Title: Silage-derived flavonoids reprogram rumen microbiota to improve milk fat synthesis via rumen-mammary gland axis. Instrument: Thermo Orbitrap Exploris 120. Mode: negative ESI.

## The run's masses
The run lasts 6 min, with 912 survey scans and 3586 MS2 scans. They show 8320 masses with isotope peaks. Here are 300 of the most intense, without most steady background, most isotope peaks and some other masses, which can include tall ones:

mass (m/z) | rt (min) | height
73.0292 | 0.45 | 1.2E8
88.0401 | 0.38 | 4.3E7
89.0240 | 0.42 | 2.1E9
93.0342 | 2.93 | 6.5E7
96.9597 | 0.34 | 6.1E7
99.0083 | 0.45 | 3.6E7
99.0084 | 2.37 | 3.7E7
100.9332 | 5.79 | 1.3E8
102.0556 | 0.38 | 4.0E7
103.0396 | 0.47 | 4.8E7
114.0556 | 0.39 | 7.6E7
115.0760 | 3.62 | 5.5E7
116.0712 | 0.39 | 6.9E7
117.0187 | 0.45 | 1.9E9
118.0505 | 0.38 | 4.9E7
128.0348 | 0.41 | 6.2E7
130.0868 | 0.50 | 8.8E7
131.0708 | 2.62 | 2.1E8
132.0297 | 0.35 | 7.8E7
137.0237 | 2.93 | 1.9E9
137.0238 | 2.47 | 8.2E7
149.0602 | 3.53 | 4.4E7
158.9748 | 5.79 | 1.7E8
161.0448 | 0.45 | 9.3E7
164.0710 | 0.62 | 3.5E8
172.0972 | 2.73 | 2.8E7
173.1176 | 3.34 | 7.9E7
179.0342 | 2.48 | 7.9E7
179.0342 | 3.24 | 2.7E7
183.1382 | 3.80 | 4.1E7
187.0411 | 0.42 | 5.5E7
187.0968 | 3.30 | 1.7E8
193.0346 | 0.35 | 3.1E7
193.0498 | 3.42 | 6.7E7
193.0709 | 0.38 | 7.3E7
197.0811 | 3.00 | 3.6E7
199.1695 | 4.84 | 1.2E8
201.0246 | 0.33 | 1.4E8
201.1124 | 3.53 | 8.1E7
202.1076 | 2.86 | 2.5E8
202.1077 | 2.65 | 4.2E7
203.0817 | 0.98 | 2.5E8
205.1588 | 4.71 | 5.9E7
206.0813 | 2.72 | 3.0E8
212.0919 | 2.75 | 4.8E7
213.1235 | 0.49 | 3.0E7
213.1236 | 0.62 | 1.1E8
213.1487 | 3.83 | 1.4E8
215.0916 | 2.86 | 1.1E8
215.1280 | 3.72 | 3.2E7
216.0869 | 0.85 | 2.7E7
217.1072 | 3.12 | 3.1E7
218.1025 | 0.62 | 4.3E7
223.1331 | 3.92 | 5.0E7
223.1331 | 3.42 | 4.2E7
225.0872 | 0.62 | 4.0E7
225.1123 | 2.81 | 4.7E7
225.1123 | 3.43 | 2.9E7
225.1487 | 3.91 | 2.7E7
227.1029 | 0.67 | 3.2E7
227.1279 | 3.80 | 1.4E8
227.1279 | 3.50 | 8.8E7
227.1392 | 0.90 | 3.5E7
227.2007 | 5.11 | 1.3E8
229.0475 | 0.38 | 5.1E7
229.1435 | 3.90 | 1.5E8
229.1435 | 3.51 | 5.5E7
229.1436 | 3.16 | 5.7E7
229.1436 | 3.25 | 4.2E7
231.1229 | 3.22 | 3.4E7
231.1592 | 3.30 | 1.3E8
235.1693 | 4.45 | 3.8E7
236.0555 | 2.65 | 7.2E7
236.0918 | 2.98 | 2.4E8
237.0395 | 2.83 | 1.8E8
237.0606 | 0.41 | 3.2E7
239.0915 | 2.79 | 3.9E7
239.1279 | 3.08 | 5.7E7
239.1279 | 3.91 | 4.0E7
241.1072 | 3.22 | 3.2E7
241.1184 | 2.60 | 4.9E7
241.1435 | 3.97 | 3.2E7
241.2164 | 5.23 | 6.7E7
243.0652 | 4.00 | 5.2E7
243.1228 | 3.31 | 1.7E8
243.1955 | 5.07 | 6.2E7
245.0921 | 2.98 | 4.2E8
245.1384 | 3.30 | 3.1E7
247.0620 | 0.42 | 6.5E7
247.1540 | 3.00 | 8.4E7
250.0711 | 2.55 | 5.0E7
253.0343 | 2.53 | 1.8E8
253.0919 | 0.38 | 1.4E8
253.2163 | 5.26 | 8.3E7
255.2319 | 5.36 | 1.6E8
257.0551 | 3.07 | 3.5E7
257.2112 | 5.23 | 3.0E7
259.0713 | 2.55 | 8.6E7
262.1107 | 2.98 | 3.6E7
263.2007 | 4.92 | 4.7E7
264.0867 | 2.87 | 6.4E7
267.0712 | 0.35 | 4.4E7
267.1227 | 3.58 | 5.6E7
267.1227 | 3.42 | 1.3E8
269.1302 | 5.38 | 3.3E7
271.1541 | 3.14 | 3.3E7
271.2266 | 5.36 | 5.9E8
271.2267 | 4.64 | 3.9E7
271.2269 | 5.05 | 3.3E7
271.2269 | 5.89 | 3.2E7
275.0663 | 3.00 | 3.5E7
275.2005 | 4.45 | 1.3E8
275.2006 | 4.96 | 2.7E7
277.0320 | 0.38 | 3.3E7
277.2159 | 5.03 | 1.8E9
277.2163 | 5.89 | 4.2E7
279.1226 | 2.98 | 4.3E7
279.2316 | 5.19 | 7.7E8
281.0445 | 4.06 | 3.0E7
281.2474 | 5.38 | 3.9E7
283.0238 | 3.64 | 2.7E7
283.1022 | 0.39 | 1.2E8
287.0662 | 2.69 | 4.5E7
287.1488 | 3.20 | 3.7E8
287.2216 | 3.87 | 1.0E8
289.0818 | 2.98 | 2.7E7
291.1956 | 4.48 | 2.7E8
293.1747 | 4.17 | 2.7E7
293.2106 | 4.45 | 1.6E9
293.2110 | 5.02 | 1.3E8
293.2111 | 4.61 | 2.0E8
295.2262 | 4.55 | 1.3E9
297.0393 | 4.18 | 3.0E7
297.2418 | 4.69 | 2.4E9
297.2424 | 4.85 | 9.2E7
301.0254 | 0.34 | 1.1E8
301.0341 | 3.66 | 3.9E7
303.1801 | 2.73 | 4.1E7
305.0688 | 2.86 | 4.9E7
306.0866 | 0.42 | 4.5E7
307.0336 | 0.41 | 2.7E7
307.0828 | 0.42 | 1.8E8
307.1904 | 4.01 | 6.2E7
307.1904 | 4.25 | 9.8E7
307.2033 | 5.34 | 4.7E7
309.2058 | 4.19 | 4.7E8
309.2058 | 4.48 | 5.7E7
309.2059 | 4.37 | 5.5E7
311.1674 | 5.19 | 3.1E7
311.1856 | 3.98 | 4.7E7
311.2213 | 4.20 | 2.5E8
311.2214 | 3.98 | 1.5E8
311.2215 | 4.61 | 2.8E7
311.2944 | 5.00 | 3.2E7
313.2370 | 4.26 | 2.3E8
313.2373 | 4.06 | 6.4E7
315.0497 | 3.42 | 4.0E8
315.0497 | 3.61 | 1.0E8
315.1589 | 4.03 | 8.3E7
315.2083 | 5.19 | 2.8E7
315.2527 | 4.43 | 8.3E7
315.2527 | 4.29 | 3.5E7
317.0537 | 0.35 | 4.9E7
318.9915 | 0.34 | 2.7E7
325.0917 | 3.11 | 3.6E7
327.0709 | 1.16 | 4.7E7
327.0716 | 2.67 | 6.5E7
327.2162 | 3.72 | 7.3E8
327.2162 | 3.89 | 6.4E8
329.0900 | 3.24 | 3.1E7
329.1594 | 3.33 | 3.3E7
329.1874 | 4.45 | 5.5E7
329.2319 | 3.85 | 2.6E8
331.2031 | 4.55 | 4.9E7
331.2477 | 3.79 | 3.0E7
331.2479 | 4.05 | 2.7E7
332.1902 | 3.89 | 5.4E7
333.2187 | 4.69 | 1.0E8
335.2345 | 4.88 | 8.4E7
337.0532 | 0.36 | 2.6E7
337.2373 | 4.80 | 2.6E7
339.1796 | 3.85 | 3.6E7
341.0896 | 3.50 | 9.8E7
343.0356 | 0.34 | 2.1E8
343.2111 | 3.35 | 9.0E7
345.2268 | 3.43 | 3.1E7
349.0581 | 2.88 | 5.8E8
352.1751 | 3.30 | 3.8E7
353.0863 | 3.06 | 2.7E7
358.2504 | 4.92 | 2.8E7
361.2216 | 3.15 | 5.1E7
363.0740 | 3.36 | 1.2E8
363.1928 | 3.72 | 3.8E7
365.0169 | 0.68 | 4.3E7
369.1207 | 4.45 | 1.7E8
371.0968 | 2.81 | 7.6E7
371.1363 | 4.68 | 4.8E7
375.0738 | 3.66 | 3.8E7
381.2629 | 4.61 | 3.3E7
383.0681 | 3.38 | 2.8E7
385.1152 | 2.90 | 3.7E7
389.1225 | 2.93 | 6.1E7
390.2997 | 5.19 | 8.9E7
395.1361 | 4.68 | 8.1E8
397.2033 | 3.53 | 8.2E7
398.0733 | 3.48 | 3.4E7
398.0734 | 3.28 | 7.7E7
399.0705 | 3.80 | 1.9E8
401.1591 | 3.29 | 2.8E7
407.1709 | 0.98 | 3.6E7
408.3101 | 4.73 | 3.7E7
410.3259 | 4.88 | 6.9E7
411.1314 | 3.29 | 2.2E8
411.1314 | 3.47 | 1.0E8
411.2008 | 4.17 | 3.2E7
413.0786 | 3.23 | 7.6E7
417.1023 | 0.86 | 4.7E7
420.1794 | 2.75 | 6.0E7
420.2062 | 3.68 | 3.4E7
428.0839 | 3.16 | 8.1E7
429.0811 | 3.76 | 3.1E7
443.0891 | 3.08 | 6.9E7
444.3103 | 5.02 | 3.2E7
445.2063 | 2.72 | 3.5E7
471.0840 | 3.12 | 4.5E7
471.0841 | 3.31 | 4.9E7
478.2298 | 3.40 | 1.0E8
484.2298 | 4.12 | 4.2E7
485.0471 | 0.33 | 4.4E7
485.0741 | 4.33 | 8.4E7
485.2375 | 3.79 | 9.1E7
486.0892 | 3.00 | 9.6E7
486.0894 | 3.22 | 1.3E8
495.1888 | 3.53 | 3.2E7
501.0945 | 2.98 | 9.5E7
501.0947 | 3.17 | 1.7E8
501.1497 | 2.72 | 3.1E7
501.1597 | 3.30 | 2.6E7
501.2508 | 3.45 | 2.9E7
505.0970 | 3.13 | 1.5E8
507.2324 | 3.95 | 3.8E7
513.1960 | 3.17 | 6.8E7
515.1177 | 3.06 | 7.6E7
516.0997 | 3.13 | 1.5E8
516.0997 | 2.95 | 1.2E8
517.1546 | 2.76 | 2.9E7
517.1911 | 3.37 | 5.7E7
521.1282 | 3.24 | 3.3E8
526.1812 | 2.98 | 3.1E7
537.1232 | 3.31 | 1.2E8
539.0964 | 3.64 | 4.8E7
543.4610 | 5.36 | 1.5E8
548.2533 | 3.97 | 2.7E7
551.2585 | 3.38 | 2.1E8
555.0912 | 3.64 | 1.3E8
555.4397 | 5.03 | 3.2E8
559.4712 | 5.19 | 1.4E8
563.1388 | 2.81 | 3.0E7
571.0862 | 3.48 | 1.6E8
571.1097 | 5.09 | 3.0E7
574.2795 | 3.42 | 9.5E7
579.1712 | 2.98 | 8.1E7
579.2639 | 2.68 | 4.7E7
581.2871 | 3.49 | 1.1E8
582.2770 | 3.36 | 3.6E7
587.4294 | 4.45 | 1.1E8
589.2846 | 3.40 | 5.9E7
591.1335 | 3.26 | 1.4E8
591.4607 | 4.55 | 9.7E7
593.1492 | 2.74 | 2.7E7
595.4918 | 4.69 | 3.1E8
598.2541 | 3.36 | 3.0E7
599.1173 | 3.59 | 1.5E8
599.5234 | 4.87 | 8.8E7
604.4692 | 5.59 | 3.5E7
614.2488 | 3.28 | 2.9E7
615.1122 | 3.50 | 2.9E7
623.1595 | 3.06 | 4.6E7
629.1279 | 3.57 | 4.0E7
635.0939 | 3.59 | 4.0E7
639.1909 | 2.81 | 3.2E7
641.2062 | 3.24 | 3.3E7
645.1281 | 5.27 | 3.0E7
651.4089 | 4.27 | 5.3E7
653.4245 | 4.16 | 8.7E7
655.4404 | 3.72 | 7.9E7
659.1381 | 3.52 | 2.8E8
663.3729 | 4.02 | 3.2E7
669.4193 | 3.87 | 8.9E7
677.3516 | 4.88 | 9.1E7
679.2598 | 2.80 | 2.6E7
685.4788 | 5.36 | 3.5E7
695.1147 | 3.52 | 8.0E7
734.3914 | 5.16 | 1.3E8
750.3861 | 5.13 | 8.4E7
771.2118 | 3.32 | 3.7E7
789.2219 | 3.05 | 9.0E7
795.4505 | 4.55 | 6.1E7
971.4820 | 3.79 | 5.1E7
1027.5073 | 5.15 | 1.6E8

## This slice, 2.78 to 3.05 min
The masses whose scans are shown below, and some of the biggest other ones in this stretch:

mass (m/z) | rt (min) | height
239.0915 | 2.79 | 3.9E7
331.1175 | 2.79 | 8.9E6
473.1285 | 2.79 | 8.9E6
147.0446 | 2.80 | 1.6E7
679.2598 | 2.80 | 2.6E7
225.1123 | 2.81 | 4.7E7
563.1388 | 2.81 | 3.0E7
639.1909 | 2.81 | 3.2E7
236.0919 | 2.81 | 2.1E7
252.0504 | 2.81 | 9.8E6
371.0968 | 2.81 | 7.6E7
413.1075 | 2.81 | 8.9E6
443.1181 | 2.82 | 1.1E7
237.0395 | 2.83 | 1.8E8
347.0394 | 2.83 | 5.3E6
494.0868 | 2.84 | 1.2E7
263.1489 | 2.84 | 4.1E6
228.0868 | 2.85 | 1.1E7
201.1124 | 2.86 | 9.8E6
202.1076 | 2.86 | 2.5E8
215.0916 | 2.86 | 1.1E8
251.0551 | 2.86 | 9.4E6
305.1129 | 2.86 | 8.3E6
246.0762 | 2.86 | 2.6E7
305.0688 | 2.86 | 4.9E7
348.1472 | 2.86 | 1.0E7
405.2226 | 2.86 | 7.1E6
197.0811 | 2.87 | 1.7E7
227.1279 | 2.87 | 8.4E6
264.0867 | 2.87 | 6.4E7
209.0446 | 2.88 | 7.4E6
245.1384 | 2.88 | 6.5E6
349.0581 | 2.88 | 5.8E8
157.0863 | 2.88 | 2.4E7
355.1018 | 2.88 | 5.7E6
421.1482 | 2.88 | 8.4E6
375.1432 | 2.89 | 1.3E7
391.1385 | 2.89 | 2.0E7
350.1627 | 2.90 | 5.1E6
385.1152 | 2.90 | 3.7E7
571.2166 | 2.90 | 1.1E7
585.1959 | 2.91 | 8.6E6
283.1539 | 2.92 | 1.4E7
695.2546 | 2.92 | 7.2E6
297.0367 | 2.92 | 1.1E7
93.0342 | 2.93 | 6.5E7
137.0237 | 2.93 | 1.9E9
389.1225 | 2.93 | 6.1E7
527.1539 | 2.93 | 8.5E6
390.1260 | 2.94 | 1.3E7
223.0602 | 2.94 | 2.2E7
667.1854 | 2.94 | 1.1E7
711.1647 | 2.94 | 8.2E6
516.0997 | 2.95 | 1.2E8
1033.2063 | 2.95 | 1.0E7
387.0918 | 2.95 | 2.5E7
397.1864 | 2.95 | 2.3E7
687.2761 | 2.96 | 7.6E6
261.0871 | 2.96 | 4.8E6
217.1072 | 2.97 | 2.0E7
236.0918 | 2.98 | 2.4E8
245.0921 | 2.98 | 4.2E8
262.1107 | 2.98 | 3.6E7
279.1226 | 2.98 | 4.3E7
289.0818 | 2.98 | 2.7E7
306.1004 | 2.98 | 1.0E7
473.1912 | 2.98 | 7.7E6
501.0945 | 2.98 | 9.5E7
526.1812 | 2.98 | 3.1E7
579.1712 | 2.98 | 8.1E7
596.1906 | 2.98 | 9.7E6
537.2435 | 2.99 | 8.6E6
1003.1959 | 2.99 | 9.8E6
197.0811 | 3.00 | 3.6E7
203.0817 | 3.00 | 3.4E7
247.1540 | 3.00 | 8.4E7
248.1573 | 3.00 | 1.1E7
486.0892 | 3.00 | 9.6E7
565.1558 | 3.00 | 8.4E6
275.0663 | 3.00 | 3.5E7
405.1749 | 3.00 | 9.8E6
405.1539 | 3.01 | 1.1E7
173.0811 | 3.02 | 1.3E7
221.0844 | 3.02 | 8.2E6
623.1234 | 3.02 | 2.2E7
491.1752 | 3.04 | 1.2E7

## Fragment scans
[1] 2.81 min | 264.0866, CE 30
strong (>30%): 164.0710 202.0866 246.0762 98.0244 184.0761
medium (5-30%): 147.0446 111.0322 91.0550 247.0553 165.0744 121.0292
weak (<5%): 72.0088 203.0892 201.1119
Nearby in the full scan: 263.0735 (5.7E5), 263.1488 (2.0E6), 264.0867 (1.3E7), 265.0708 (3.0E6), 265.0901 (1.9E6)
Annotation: Tentatively N-succinyl-phenylalanine, O=C(O)CCC(=O)NC(Cc1ccccc1)C(=O)O (C13H15NO5, [M-H]-). Estimated probability 0.68.
Peak assignments:
- 246.0762 C13H12NO4-
- 202.0866 C12H12NO2-
- 184.0761 C12H10NO-
- 164.0710 C9H10NO2-
- 147.0446 C9H7O2-
- 121.0292 C7H5O2-
- 111.0322 C5H5NO2-•
- 98.0244 C4H4NO2-
- 91.0550 C7H7-
Ranked candidates for C13H15NO5 [M-H]-:
- 0.68 N-succinyl-phenylalanine, O=C(O)CCC(=O)NC(Cc1ccccc1)C(=O)O
- 0.32 not listed

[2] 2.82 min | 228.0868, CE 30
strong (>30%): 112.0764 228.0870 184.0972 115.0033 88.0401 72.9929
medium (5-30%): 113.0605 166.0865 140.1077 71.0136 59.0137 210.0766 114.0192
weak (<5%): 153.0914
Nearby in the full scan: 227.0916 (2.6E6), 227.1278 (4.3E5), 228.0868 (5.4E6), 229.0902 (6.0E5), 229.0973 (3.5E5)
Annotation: Composition C10H14NO5-; not identified further. Estimated probability 1.00. Likely class: Carboxylic acids and derivatives.
Peak assignments:
- 228.0870 C10H14NO5- (precursor)
- 210.0766 C10H12NO4-
- 184.0972 C9H14NO3-
- 166.0865 C9H12NO2-
- 153.0914 C9H13O2-
- 140.1077 C8H14NO-
- 115.0033 C4H3O4-
- 114.0192 C4H4NO3-
- 113.0605 C6H9O2-
- 112.0764 C6H10NO-
- 88.0401 C3H6NO2-
- 72.9929 C2HO3-
- 71.0136 C3H3O2-
- 59.0137 C2H3O2-

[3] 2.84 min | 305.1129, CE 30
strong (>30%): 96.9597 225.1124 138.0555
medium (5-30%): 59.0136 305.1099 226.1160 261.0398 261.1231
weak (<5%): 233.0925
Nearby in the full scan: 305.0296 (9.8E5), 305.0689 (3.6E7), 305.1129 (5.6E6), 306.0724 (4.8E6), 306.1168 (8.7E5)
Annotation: Tentative composition C15H17N2O5-. Another ion of the same compound would help confirm this. The spectrum may be mixed.

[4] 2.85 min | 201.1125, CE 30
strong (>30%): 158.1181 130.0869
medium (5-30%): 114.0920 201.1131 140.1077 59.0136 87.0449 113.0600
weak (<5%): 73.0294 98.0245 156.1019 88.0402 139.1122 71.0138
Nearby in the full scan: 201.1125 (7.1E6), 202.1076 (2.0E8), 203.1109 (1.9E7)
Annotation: Composition C10H17O4-; not identified further. Some main peaks are unassigned, so the spectrum may be mixed.

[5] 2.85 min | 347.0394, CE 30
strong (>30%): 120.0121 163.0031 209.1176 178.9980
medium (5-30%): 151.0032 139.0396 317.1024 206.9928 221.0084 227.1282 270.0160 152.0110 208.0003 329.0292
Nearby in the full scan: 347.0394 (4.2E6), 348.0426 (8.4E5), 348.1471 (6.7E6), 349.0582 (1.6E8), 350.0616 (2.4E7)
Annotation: C16H11O9-; most likely C16H12O9 as [M-H]-. No structure assigned. Estimated probability 1.00.
Peak assignments:
- 329.0292 C16H9O8-
- 152.0110 C7H4O4-•

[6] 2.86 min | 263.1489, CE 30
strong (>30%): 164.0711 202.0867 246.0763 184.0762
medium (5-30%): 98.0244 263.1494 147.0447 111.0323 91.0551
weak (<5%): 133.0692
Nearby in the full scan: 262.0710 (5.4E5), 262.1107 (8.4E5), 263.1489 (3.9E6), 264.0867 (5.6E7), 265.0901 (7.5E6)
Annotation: Tentative composition C12H23O6-. Some main peaks are unassigned, so the spectrum may be mixed.

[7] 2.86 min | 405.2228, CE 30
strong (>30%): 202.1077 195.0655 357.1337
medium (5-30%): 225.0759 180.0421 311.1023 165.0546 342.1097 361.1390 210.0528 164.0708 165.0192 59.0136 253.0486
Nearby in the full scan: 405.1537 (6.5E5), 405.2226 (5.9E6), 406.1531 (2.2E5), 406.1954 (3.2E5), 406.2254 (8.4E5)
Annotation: The ion at 202.1077 would be the monomer if this is a proton-bound dimer. By mass alone: 59.0136 C2H3O2-.

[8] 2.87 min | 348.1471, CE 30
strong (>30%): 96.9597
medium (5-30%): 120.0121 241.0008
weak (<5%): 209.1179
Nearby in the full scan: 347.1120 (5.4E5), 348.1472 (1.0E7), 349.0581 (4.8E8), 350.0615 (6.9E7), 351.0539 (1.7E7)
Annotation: C15H26NO6S-; most likely C15H27NO6S as [M-H]-. No structure assigned. Estimated probability 0.93.
Peak assignments:
- 120.0121 C3H6NO2S-
- 96.9597 HO4S-

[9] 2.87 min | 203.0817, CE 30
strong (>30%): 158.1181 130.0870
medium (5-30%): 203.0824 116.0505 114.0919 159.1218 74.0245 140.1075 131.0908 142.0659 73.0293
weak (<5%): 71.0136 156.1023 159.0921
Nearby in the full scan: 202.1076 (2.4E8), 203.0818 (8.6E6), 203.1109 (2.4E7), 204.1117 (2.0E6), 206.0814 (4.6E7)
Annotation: Composition C11H11N2O2-; not identified further. The spectrum may be mixed.

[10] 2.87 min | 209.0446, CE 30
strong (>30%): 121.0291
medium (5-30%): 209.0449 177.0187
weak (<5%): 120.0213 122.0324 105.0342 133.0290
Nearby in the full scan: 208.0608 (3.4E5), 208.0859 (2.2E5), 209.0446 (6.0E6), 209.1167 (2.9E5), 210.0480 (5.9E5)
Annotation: Composition C10H9O5-; not identified further. Estimated probability 1.00. Likely class: Benzene and substituted derivatives.
Peak assignments:
- 209.0449 C10H9O5- (precursor)
- 177.0187 C9H5O4-
- 121.0291 C7H5O2-

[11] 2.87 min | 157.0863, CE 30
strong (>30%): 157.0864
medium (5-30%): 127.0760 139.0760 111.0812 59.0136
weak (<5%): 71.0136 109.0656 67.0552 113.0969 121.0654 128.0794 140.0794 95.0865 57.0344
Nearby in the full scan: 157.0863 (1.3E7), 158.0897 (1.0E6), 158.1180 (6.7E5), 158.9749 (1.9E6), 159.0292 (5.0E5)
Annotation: Composition C8H13O3-; not identified further. Estimated probability 1.00.
Peak assignments:
- 157.0864 C8H13O3- (precursor)
- 139.0760 C8H11O2-
- 127.0760 C7H11O2-
- 121.0654 C8H9O-
- 113.0969 C7H13O-
- 111.0812 C7H11O-
- 109.0656 C7H9O-
- 71.0136 C3H3O2-
- 67.0552 C5H7-
- 59.0136 C2H3O2-

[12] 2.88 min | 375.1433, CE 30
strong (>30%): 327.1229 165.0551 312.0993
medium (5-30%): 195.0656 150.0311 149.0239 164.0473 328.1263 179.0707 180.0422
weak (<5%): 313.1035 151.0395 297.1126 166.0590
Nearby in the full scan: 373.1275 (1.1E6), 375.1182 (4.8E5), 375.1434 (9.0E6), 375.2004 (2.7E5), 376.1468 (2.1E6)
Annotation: Tentatively COc1cc(C(O)C(CO)Oc2ccc(C=CCO)cc2OC)ccc1O (C20H24O7, [M-H]-). Estimated probability 0.51.
Peak assignments:
- 327.1229 C19H19O5-
- 312.0993 C18H16O5-•
- 297.1126 C18H17O4-
- 195.0656 C10H11O4-
- 179.0707 C10H11O3-
- 165.0551 C9H9O3-
- 164.0473 C9H8O3-•
- 151.0395 C8H7O3-
- 150.0311 C8H6O3-•
- 149.0239 C8H5O3-
Ranked candidates for C20H24O7 [M-H]-:
- 0.51 COc1cc(C(O)C(CO)Oc2ccc(C=CCO)cc2OC)ccc1O
- 0.05 COc1cc(C=CCO)ccc1Oc1ccc(C(O)C(O)CO)cc1OC
- 0.05 COc1cc(C(O)C(CO)Oc2cccc(OC)c2C=CCO)ccc1O
- 0.39 not listed

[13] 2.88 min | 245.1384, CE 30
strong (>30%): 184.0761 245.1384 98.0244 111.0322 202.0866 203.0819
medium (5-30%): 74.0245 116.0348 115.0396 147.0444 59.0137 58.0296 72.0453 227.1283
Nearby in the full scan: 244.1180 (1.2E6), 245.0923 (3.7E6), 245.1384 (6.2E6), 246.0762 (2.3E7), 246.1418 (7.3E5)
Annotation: Tentative composition C12H21O5-. Some main peaks are unassigned, so the spectrum may be mixed.

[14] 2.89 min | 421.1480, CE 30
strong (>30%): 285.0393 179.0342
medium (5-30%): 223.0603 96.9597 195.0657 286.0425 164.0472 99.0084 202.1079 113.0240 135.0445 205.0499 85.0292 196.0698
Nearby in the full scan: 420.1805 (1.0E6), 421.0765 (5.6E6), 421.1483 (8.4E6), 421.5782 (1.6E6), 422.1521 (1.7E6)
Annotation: Comes out with scan 12, and together they fit one molecule, C20H24O7, as [M-H]- there and [M+HCOO]- here. So this ion is probably C21H25O9-.

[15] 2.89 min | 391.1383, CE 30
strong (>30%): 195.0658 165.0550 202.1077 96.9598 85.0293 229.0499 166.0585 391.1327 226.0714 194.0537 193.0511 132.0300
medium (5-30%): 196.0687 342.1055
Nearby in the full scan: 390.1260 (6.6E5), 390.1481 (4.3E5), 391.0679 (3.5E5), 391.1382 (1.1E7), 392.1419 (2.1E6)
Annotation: Tentative composition C20H23O8-.

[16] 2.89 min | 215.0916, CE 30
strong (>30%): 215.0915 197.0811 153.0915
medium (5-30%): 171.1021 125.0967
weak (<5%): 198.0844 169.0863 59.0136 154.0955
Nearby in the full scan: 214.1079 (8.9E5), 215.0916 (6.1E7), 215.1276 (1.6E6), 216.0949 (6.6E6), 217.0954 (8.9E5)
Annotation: Composition C10H15O5-; not identified further. Estimated probability 1.00.
Peak assignments:
- 215.0915 C10H15O5- (precursor)
- 197.0811 C10H13O4-
- 171.1021 C9H15O3-
- 169.0863 C9H13O3-
- 153.0915 C9H13O2-
- 125.0967 C8H13O-
- 59.0136 C2H3O2-

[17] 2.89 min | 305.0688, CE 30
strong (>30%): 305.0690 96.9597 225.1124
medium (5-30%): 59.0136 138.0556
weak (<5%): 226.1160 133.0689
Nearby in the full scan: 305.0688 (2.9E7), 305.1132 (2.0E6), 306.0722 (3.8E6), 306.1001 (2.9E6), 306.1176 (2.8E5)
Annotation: C12H17O7S-; most likely C12H18O7S as [M-H]-. No structure assigned. Estimated probability 0.98.
Peak assignments:
- 305.0690 C12H17O7S- (precursor)
- 225.1124 C12H17O4-
- 96.9597 HO4S-
- 59.0136 C2H3O2-

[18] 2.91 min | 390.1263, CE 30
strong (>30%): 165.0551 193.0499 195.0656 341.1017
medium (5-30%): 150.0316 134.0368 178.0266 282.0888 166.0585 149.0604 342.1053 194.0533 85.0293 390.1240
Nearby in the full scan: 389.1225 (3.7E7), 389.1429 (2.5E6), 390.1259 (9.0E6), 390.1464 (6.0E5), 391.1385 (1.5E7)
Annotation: C20H21O8-; most likely C20H22O8 as [M-H]-. No structure assigned. What was isolated is the M+1 isotope of that ion. Estimated probability 0.83.

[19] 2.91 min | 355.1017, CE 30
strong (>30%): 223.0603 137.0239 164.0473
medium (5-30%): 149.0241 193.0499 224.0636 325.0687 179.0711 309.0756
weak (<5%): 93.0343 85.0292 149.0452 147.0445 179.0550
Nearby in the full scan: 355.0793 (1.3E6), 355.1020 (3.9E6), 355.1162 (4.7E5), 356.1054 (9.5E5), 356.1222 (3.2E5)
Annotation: C16H19O9-; most likely C16H20O9 as [M-H]-. No structure assigned. Estimated probability 0.82.
Peak assignments:
- 223.0603 C11H11O5-
- 193.0499 C10H9O4-
- 179.0711 C10H11O3-
- 164.0473 C9H8O3-•
- 149.0452 C5H9O5-
- 149.0241 C8H5O3-
- 137.0239 C7H5O3-
- 93.0343 C6H5O-
- 85.0292 C4H5O2-

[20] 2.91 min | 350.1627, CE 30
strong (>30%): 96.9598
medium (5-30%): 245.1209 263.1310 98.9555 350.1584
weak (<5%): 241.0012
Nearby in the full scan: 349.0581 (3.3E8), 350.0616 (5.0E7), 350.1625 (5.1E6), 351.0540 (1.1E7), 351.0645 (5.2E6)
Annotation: Tentative formulas, best first: C15H28NO6S-, score 0.88. If right, neutral C15H29NO6S, [M-H]-. Under C15H28NO6S-: assigned product ions: 263.1310 C12H23O4S-, 245.1209 C12H21O3S-, 96.9598 HO4S-. The spectrum may be mixed.

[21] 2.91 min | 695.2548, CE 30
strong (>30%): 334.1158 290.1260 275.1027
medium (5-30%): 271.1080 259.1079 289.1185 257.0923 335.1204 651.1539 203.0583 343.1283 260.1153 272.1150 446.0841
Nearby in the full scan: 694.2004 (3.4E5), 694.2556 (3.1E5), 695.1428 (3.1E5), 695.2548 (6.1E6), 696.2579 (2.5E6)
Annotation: Tentative formulas, best first: C34H39N4O12-, score 0.10.

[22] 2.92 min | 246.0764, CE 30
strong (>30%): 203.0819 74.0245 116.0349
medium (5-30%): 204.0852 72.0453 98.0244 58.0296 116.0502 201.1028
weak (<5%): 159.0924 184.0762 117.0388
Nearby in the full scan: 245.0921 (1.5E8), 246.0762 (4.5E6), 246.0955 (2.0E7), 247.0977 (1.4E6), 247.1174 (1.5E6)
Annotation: Elutes with scan 1, and the two masses fit one molecule, C13H15NO5, as [M-H]- there and [M-H-H2O]- here. That would make the ion C13H12NO4-.
Peak assignments:
- 184.0762 C12H10NO-
- 116.0502 C8H6N-
- 116.0349 C4H6NO3-
- 98.0244 C4H4NO2-
- 74.0245 C2H4NO2-
- 72.0453 C3H6NO-
- 58.0296 C2H4NO-

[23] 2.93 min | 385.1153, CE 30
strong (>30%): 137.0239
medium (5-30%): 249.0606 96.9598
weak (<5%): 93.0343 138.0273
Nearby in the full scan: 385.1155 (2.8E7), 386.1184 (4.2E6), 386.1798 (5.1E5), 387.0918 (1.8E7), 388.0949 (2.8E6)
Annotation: Tentative composition C14H25O10S-. A better scan would help confirm this. Estimated probability 0.88.
Peak assignments:
- 249.0606 C9H13O8-
- 137.0239 C7H5O3-
- 96.9598 HO4S-
- 93.0343 C6H5O-
Ranked candidates for C14H26O10S [M-H]-:
- 0.08 3,4-dihydroxy-6-octoxy-5-sulfooxyoxane-2-carboxylic acid, CCCCCCCCOC1OC(C(=O)O)C(O)C(O)C1OS(=O)(=O)O
- 0.04 CCCCCCCC(=O)C(O)C1OC(O)C(O)C(O)C1OS(=O)(=O)O
- 0.88 not listed

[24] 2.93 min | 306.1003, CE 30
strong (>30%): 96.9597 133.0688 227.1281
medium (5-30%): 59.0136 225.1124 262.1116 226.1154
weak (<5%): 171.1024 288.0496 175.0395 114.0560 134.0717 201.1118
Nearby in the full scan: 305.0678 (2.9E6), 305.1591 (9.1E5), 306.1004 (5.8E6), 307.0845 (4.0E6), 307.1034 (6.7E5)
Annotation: Tentative formulas, best first: C12H20NO6S-, score 0.83. If right, neutral C12H21NO6S, [M-H]-. Under C12H20NO6S-: assigned product ions: 262.1116 C11H20NO4S-, 227.1281 C12H19O4-, 225.1124 C12H17O4-, 133.0688 C6H13OS-, 96.9597 HO4S-, 59.0136 C2H3O2-.

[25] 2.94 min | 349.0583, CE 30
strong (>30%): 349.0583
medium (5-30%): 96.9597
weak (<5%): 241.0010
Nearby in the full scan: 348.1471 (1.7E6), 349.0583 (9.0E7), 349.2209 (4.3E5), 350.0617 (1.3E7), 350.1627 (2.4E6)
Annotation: Tentative composition C13H17O9S-. Estimated probability 0.54.
Peak assignments:
- 349.0583 C13H17O9S- (precursor)
- 241.0010 C6H9O8S-
- 96.9597 HO4S-

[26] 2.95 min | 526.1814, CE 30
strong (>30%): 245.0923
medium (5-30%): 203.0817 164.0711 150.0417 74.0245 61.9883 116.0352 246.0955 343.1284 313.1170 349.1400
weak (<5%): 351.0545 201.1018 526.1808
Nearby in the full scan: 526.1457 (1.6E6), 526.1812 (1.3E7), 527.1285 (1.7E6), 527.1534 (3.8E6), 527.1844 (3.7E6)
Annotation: By mass alone: 116.0352 C4H6NO3-, 74.0245 C2H4NO2-.

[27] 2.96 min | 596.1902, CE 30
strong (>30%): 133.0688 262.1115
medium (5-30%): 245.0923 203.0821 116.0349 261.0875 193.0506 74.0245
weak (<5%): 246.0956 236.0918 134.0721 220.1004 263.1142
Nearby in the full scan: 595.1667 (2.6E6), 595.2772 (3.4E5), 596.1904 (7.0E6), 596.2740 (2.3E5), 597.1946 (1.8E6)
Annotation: By mass alone: 116.0349 C4H6NO3-, 74.0245 C2H4NO2-.

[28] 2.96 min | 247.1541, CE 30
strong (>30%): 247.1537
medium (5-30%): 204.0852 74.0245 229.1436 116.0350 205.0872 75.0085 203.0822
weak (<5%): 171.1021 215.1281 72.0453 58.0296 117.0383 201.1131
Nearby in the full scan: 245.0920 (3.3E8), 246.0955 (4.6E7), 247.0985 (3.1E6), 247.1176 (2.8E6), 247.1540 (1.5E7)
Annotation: C12H23O5-; most likely C12H24O5 as [M-H]-. No structure assigned.

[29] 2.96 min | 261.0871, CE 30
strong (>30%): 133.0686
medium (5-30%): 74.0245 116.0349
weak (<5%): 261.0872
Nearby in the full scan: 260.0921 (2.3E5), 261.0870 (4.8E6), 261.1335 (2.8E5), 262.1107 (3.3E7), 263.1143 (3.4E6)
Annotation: Tentative composition C13H13N2O4-. This spectrum alone may not be enough to confirm it. Some main peaks are unassigned, so the spectrum may be mixed.

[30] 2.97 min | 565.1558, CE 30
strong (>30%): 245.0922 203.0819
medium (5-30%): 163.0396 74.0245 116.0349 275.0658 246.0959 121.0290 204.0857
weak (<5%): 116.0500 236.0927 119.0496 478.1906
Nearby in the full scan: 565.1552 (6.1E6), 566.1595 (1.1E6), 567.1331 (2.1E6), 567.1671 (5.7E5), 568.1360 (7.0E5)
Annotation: By mass alone: 116.0349 C4H6NO3-, 74.0245 C2H4NO2-. Tentative formulas, best first: C27H25N4O10-, score 0.32.

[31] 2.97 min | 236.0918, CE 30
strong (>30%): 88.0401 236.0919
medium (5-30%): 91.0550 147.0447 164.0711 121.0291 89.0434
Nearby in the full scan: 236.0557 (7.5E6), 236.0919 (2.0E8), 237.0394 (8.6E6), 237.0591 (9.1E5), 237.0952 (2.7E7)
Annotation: C12H15NO4, seen as [M-H]-. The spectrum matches N-lactoyl-phenylalanine, CC(O)C(=O)NC(Cc1ccccc1)C(=O)O (MSI level 2). (Organic acids and derivatives > Carboxylic acids and derivatives).
Peak assignments:
- 236.0919 C12H14NO4- (precursor)
- 164.0711 C9H10NO2- (*NC(Cc1ccccc1)C(=O)O)
- 147.0447 C9H7O2- (*C(Cc1ccccc1)C(=O)O)
- 91.0550 C7H7- (*Cc1ccccc1)
- 88.0401 C3H6NO2-

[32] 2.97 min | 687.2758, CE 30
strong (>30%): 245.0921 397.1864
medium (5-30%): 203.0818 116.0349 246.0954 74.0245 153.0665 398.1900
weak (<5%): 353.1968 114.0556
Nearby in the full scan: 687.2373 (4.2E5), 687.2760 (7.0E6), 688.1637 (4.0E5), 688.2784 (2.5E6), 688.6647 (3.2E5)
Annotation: By mass alone: 153.0665 C7H9N2O2-, 116.0349 C4H6NO3-, 74.0245 C2H4NO2-. Tentative formulas, best first: C35H39N6O9-, score 0.34.

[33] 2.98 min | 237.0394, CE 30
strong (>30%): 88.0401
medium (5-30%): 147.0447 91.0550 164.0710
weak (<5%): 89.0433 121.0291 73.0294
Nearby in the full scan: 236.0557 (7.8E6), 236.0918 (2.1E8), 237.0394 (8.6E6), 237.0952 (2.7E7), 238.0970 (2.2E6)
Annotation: Tentative composition C11H9O6-. Some main peaks are unassigned, so the spectrum may be mixed. The spectrum may be mixed.

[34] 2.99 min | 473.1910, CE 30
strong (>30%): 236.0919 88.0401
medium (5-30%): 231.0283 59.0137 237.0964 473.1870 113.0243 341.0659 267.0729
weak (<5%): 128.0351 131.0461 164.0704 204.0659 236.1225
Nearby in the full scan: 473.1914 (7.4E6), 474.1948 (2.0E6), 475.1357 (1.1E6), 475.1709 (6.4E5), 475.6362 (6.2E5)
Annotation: Elutes with scan 31, and the two masses fit one molecule, C12H15NO4, as [M-H]- there and [2M-H]- here. That would make the ion C24H29N2O8-.
Peak assignments:
- 473.1870 C24H29N2O8- (precursor)
- 341.0659 C18H13O7-
- 236.0919 C12H14NO4-
- 231.0283 C12H7O5-
- 204.0659 C11H10NO3-
- 164.0704 C9H10NO2-
- 131.0461 C4H7N2O3-
- 128.0351 C5H6NO3-
- 113.0243 C5H5O3-
- 88.0401 C3H6NO2-
- 59.0137 C2H3O2-

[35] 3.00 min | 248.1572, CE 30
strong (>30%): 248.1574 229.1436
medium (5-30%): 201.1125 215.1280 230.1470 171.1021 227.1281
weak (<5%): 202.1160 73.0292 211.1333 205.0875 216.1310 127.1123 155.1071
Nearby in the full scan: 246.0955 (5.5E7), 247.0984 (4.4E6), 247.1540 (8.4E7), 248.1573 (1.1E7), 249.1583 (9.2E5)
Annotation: C12H23O5-; most likely C12H24O5 as [M-H]-. No structure assigned. What was isolated is the M+1 isotope of that ion. Estimated probability 0.90.

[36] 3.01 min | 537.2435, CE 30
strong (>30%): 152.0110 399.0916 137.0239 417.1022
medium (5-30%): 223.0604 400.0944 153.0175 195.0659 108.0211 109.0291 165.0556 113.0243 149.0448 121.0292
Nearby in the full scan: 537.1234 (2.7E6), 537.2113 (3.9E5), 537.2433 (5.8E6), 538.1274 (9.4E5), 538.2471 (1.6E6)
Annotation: By mass alone: 149.0448 C5H9O5-, 113.0243 C5H5O3-, 109.0291 C6H5O2-.

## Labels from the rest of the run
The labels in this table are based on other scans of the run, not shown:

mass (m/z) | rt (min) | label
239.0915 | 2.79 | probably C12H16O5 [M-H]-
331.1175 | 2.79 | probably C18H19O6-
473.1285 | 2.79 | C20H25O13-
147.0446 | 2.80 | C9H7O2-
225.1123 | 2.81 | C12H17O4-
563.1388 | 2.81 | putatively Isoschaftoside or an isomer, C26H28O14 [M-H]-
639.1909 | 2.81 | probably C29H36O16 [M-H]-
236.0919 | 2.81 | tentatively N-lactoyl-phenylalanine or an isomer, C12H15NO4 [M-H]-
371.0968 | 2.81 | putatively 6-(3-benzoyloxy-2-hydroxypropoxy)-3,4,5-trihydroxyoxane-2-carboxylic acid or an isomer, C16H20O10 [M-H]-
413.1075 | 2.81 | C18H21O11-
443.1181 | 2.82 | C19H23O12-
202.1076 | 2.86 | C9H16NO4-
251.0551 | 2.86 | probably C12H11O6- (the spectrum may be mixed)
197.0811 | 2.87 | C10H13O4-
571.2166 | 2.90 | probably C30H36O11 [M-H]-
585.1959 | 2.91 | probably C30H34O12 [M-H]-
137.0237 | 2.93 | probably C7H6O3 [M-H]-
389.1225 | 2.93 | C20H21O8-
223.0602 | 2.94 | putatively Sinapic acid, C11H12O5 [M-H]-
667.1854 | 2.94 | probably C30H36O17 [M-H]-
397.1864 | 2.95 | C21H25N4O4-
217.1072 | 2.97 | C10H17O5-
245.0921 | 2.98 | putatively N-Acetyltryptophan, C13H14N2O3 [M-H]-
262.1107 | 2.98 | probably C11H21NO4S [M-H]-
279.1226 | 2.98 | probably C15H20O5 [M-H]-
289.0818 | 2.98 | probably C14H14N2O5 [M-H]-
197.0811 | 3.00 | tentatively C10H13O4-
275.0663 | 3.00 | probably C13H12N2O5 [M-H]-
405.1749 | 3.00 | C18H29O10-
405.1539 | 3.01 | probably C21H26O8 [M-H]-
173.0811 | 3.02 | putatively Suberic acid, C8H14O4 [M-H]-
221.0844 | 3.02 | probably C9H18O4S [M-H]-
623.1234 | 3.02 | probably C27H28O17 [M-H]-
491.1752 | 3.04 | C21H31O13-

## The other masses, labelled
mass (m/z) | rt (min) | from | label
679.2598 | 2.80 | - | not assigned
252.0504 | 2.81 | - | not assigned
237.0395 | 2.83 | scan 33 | tentatively C11H9O6- (the spectrum may be mixed)
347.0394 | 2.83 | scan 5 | probably C16H12O9 [M-H]-
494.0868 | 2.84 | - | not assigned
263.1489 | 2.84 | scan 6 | tentatively C12H23O6- (the spectrum may be mixed)
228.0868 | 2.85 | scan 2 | C10H14NO5-
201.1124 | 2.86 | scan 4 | probably C10H17O4- (the spectrum may be mixed)
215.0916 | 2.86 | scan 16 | C10H15O5-
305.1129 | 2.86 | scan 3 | tentatively C15H17N2O5- (the spectrum may be mixed)
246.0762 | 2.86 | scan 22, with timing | probably [M-H-H2O]- of the molecule that gives 264.0867 (tentatively N-succinyl-phenylalanine)
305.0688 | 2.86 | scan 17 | probably C12H18O7S [M-H]-
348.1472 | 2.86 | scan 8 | probably C15H27NO6S [M-H]-
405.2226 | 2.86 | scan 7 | not assigned
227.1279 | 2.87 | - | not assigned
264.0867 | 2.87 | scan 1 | tentatively N-succinyl-phenylalanine, C13H15NO5 [M-H]-
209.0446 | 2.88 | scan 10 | C10H9O5-
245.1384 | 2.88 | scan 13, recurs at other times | tentatively C12H21O5- (the spectrum may be mixed) (perhaps background, or a peak's tail)
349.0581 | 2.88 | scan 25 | tentatively C13H17O9S-
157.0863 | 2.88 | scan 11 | C8H13O3-
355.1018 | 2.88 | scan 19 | probably C16H20O9 [M-H]-
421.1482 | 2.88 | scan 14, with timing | probably [M+HCOO]- of the molecule that gives 375.1432 (tentatively COc1cc(C(O)C(CO)Oc2ccc(C=CCO)cc2OC)ccc1O)
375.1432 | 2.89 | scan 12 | tentatively COc1cc(C(O)C(CO)Oc2ccc(C=CCO)cc2OC)ccc1O, C20H24O7 [M-H]-
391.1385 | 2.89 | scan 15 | tentatively C20H23O8-
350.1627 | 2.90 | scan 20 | not assigned
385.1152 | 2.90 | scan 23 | tentatively C14H25O10S-
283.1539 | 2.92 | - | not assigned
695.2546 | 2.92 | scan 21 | not assigned
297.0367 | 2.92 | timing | probably [2M+Na-2H]- of the molecule that gives 137.0237 (C7H6O3)
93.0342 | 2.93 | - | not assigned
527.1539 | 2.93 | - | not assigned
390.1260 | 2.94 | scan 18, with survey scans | probably an isotope peak of 389.1225
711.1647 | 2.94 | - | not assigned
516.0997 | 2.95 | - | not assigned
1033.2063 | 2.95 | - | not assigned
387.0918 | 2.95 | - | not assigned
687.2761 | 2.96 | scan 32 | not assigned
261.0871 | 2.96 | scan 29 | tentatively C13H13N2O4- (the spectrum may be mixed)
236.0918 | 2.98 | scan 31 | putatively N-lactoyl-phenylalanine, C12H15NO4 [M-H]-
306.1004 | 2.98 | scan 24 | not assigned
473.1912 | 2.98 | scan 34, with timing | probably [2M-H]- of the molecule that gives 236.0918 (putatively N-lactoyl-phenylalanine)
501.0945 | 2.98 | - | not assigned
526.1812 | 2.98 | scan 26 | not assigned
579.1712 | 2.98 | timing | probably [2M-H]- of the molecule that gives 289.0818 (C14H14N2O5)
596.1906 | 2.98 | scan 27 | not assigned
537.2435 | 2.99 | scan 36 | not assigned
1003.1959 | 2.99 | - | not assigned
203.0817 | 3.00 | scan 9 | probably C11H11N2O2- (the spectrum may be mixed)
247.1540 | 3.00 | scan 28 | probably C12H24O5 [M-H]-
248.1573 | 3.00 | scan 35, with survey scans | probably an isotope peak of 247.1540
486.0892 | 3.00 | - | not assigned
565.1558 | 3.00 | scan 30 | not assigned

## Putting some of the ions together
- At 2.87 min, 2 masses probably come from one molecule, tentatively N-succinyl-phenylalanine (C13H15NO5): 264.0867 [M-H]- and 246.0762 [M-H-H2O]-.
- At 2.89 min, 2 masses probably come from one molecule, tentatively COc1cc(C(O)C(CO)Oc2ccc(C=CCO)cc2OC)ccc1O (C20H24O7): 375.1432 [M-H]- and 421.1482 [M+HCOO]-.
- At 2.93 min, 2 masses probably come from one molecule, C7H6O3: 137.0237 [M-H]- and 297.0367 [2M+Na-2H]-.
- At 2.98 min, 2 masses probably come from one molecule, putatively N-lactoyl-phenylalanine (C12H15NO4): 236.0918 [M-H]- and 473.1912 [2M-H]-.
- At 2.98 min, 2 masses probably come from one molecule, C14H14N2O5: 289.0818 [M-H]- and 579.1712 [2M-H]-.